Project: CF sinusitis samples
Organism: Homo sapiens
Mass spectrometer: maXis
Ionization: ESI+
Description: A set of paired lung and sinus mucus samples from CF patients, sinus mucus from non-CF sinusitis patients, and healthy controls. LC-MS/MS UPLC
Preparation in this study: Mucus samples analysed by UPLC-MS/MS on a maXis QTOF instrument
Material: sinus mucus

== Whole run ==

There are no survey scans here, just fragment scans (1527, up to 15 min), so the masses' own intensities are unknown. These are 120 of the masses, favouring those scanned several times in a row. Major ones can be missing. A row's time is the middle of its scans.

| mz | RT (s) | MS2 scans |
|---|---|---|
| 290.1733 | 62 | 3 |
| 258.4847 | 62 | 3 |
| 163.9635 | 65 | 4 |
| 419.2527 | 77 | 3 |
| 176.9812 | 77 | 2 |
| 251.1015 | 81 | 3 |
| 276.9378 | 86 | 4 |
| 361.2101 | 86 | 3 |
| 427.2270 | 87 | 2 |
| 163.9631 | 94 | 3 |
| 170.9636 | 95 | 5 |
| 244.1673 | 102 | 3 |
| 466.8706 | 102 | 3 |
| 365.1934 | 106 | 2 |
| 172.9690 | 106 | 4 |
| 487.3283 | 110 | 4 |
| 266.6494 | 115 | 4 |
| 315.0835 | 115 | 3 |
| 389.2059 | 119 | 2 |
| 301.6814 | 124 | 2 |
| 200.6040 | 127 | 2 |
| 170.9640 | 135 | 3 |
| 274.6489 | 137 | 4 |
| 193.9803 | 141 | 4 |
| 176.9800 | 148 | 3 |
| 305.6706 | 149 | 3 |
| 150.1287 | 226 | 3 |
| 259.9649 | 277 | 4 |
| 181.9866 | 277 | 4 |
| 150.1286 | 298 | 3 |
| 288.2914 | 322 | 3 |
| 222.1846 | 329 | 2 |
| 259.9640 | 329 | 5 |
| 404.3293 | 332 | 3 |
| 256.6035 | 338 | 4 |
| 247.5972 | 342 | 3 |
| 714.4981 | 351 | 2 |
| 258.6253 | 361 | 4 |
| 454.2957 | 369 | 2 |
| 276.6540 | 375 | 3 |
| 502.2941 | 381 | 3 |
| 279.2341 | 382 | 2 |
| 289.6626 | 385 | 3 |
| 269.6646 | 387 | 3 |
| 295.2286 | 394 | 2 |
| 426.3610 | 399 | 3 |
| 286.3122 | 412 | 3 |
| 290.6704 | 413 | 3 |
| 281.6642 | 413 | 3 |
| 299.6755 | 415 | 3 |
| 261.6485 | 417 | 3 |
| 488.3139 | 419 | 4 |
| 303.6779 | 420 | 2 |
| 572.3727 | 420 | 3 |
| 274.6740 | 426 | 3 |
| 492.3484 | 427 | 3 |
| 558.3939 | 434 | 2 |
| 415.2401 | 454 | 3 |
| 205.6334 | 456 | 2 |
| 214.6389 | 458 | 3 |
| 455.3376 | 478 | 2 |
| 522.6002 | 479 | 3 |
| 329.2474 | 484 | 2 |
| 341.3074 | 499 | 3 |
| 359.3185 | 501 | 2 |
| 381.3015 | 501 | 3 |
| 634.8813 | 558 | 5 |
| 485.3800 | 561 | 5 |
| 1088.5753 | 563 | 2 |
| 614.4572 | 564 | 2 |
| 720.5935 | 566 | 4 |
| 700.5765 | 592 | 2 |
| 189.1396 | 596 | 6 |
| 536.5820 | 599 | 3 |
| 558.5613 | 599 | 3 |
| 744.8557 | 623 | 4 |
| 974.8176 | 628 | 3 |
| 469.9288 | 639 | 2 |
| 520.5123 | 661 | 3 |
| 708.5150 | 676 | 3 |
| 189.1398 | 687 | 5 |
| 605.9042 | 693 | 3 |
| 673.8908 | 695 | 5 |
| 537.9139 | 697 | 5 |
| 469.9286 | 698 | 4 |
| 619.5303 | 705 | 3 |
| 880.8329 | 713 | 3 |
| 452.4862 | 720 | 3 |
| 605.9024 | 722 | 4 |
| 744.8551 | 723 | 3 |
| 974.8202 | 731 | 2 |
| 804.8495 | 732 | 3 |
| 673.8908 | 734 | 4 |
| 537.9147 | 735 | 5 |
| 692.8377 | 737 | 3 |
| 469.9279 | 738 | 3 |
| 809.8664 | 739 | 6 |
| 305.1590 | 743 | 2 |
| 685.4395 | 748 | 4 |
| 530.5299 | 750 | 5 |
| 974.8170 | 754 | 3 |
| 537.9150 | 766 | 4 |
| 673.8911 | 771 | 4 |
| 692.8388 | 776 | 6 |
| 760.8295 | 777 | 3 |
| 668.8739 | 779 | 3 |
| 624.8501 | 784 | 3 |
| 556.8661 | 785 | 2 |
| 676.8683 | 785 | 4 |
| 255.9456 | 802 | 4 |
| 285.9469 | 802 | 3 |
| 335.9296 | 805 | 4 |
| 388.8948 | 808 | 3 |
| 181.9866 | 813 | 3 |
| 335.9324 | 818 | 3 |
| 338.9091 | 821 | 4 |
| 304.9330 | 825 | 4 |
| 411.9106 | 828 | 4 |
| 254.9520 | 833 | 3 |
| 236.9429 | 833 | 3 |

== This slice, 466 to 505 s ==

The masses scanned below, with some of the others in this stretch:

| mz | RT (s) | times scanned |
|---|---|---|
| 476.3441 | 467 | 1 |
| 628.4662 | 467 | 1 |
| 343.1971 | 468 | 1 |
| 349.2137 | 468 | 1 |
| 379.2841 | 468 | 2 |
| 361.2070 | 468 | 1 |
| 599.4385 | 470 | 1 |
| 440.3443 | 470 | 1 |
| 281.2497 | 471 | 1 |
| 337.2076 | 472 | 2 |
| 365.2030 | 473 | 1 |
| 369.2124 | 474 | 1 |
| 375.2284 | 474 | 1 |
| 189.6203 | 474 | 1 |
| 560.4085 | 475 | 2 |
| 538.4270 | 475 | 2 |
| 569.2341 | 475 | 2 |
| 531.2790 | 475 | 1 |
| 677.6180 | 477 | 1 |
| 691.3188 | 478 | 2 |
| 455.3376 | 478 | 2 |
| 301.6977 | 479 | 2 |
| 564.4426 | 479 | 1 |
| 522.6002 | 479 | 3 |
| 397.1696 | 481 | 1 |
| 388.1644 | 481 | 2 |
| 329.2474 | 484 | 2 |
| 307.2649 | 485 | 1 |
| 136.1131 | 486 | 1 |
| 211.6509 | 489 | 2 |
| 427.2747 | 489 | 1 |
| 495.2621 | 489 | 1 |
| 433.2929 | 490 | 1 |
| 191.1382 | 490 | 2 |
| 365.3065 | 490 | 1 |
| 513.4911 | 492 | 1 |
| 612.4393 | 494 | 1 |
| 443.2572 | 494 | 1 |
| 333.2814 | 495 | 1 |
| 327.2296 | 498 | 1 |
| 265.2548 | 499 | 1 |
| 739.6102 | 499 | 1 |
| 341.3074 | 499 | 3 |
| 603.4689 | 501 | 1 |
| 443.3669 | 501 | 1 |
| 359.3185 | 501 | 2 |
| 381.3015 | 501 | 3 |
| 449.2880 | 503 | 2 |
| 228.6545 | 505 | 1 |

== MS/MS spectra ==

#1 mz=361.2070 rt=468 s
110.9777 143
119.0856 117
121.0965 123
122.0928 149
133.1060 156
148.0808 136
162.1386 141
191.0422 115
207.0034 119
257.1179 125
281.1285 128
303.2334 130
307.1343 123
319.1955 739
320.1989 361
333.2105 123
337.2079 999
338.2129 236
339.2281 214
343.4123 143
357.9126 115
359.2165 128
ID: Neutral losses: CO to 333.2105, C2H2O to 319.1955. No confident formula. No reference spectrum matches.

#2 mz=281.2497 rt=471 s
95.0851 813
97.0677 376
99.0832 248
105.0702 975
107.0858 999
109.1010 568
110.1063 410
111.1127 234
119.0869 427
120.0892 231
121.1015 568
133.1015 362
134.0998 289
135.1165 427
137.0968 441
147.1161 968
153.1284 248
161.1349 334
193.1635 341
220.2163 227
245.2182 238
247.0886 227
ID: Ion formula C18H33O2+; adduct and structure open.

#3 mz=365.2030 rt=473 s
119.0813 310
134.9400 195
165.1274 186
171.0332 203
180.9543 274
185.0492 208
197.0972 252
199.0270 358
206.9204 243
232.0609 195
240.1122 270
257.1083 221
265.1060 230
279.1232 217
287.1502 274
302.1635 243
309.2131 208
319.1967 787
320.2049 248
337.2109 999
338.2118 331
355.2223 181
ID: Neutral losses: CH2O2 to 319.1967. No confident formula. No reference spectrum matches.

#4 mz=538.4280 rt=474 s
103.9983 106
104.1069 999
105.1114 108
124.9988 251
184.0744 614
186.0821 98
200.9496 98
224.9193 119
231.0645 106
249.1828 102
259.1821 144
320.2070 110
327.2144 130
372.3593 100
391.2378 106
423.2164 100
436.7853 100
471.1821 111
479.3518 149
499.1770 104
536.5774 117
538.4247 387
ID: C28H61NO6P+; most likely C28H60NO6P as [M+H]+. No structure assigned. Class: Glycerophospholipids.
Peak assignments: 104.1069: C5H14NO+; 184.0744: C5H15NO4P+; 479.3518: C25H52O6P+; 538.4247: C28H61NO6P+ (precursor)

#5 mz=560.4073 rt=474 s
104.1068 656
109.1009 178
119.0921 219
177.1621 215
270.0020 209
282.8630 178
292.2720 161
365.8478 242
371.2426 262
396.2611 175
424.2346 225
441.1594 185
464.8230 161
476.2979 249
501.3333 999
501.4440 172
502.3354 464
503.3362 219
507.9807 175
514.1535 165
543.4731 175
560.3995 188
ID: Elutes with scan 4, and the two masses fit one molecule, C28H60NO6P, as [M+H]+ there and [M+Na]+ here. So this ion is probably C28H60NNaO6P+.

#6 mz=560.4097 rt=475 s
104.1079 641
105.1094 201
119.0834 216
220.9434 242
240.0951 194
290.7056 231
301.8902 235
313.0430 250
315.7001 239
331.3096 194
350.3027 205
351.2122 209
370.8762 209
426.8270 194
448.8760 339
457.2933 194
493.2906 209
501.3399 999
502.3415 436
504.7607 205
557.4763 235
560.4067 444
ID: Comes out with scan 4, and together they fit one molecule, C28H60NO6P, as [M+H]+ there and [M+Na]+ here. So this ion is probably C28H60NNaO6P+.

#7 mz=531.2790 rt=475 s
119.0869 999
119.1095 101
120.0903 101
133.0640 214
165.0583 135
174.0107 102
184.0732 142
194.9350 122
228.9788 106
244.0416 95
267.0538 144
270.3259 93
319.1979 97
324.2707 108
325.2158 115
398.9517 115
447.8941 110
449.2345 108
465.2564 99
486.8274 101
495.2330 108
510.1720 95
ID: No confident formula. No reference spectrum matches.

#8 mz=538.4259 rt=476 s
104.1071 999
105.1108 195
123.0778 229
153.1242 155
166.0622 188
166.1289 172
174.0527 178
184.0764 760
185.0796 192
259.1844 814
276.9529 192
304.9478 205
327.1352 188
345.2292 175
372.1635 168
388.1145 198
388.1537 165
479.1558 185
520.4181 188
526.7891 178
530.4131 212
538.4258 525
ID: Best ion formula, uncertain: C28H61NO6P+.

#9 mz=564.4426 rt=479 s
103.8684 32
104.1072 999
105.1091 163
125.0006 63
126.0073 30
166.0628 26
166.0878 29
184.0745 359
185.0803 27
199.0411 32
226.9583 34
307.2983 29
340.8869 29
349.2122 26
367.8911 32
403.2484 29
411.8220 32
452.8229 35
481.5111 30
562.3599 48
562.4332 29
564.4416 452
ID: Probably LPC O-22:1, C30H62NO6P, as [M+H]+. A better scan would help confirm this.
Peak assignments: 104.1072: C5H14NO+; 125.0006: C2H6O4P+; 184.0745: C5H15NO4P+; 564.4416: C30H63NO6P+ (precursor)

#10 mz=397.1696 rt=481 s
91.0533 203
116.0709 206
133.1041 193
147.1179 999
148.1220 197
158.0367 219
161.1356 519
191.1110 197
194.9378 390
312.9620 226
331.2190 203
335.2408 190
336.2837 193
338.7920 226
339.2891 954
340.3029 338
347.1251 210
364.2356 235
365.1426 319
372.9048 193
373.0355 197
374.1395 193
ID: Neutral losses: CH4O to 365.1426. No confident formula. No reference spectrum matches.

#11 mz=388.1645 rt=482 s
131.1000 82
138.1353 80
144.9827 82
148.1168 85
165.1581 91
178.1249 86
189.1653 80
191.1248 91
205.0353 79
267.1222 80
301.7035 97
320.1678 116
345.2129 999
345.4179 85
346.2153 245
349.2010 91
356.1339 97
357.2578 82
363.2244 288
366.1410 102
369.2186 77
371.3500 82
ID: No confident formula. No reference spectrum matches.

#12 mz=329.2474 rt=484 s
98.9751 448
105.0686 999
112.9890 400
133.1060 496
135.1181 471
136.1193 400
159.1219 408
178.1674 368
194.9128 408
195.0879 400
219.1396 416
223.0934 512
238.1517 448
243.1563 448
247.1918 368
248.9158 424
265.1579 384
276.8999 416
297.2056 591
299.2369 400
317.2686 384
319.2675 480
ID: Best ion formula, uncertain: C20H34NaO2+. Much of the strong signal is not assigned to this ion.

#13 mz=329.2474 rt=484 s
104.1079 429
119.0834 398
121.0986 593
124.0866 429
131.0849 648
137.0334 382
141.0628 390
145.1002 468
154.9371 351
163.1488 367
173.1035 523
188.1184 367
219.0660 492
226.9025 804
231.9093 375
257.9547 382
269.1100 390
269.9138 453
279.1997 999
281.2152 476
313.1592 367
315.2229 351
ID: Best ion formula, uncertain: C20H34NaO2+. Much of the strong signal is not assigned to this ion.

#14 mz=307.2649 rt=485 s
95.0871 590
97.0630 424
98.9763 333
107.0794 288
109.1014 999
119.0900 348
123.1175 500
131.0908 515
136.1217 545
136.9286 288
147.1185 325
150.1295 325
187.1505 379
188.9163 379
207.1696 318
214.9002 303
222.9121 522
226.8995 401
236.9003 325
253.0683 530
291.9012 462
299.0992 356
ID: Best ion formula, uncertain: C20H35O2+. Much of the strong signal is not assigned to this ion.

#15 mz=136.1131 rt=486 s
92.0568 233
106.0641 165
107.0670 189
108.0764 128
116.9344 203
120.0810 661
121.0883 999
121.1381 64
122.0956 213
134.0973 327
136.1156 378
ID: Ion formula C9H14N+; adduct and structure open. A better scan would help confirm this.
Peak assignments: 120.0810: C8H10N+; 121.0883: C8H11N+•

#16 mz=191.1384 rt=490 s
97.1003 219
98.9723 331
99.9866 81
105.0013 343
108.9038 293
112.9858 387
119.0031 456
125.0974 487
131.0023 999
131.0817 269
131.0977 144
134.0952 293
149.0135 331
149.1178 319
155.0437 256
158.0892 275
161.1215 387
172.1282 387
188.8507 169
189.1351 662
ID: No confident formula. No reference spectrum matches.

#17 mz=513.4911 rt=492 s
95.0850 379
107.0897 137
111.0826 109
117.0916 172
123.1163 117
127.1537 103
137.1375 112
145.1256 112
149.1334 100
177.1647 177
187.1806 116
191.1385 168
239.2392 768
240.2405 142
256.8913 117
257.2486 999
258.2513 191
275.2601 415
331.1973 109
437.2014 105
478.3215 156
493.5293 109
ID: Ion formula C32H65O4+; adduct and structure open.
Peak assignments: 117.0916: C6H13O2+; 149.1334: C11H17+; 177.1647: C13H21+; 239.2392: C16H31O+; 257.2486: C16H33O2+; 275.2601: C16H35O3+

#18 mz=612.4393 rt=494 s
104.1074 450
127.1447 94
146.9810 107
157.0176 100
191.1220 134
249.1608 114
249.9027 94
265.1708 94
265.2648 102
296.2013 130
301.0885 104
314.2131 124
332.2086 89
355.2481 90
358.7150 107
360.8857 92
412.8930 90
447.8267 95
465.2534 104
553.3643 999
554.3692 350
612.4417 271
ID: Neutral losses: C3H9N to 553.3643. No confident formula. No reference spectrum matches.

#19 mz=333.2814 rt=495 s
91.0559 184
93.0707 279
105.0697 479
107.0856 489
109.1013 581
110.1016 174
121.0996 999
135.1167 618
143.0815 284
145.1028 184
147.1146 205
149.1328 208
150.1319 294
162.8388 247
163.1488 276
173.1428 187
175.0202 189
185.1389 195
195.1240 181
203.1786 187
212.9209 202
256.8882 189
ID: Ion formula C22H37O2+; adduct and structure open. Much of the strong signal is not assigned to this ion.

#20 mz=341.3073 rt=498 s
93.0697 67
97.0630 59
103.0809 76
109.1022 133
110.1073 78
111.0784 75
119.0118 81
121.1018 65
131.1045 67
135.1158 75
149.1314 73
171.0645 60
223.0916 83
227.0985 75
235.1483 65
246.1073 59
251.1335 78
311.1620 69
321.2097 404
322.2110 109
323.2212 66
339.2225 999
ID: Best ion formula, uncertain: C21H41O3+. Much of the strong signal is not assigned to this ion.

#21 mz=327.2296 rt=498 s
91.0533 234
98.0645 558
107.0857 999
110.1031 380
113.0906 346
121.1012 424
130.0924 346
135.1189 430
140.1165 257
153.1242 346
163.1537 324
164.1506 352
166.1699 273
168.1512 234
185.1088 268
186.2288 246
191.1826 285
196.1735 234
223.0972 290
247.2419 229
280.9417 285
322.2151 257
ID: No confident formula. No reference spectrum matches.

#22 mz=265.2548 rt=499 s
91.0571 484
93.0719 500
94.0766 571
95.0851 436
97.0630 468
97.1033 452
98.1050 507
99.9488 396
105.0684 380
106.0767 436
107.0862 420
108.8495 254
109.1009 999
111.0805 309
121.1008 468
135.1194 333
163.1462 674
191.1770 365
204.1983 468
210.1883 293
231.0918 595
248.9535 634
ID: Best ion formula, uncertain: C18H33O+. Much of the strong signal is not assigned to this ion.

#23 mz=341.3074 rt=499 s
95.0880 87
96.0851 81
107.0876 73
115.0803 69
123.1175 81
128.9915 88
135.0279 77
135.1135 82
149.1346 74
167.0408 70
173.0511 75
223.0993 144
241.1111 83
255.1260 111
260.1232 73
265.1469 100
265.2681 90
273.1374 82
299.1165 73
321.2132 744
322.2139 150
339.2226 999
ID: Best ion formula, uncertain: C21H41O3+. A better scan would help confirm this. Much of the strong signal is not assigned to this ion.

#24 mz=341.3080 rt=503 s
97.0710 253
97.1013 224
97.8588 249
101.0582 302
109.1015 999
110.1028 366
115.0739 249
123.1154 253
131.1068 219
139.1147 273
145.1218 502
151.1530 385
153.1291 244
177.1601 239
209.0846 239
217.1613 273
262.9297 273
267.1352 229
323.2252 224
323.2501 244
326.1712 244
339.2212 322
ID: Ion formula C21H41O3+; adduct and structure open. Much of the strong signal is not assigned to this ion.

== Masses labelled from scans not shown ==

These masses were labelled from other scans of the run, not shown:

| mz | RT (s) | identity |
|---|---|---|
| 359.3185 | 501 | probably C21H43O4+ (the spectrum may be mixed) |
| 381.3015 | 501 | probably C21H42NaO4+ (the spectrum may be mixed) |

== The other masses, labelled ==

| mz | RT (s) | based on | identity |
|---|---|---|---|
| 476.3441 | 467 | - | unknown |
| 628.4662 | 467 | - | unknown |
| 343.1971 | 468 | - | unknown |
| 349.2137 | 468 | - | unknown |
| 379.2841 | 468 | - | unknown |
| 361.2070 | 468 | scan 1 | unknown |
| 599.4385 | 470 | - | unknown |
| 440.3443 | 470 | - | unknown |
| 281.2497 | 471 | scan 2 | probably C18H33O2+ |
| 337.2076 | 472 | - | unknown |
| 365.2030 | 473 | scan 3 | unknown |
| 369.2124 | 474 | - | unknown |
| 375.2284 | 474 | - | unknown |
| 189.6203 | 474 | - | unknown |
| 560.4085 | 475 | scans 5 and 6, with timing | probably [M+Na]+ of the molecule that gives 538.4270 (C28H60NO6P) |
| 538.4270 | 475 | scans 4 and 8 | probably C28H60NO6P [M+H]+ |
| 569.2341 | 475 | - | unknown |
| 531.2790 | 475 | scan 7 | unknown |
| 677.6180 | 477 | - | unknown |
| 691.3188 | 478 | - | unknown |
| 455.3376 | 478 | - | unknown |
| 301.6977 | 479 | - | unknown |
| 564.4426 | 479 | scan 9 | likely LPC O-22:1, C30H62NO6P [M+H]+ |
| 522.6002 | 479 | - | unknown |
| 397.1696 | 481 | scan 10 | unknown |
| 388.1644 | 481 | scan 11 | unknown |
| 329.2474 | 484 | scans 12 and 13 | tentatively C20H34NaO2+ (the spectrum may be mixed) |
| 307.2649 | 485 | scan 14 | tentatively C20H35O2+ (the spectrum may be mixed) |
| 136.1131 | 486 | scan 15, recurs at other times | probably C9H14N+ (perhaps background, or a peak's tail) |
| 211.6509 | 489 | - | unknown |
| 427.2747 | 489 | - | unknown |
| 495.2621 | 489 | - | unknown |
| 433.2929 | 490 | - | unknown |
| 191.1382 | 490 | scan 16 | unknown |
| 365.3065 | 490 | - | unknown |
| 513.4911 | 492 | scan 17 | C32H65O4+ |
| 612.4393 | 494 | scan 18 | unknown |
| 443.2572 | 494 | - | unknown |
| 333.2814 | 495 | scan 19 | probably C22H37O2+ (the spectrum may be mixed) |
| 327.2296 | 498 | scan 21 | unknown |
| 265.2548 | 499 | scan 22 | tentatively C18H33O+ (the spectrum may be mixed) |
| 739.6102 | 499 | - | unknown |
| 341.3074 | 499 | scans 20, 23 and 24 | tentatively C21H41O3+ (the spectrum may be mixed) |
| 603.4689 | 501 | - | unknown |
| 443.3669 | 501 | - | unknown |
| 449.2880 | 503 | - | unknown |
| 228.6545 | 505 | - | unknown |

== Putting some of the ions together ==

- At 475 s, 2 masses probably come from one molecule, C28H60NO6P: 538.4270 [M+H]+ and 560.4085 [M+Na]+.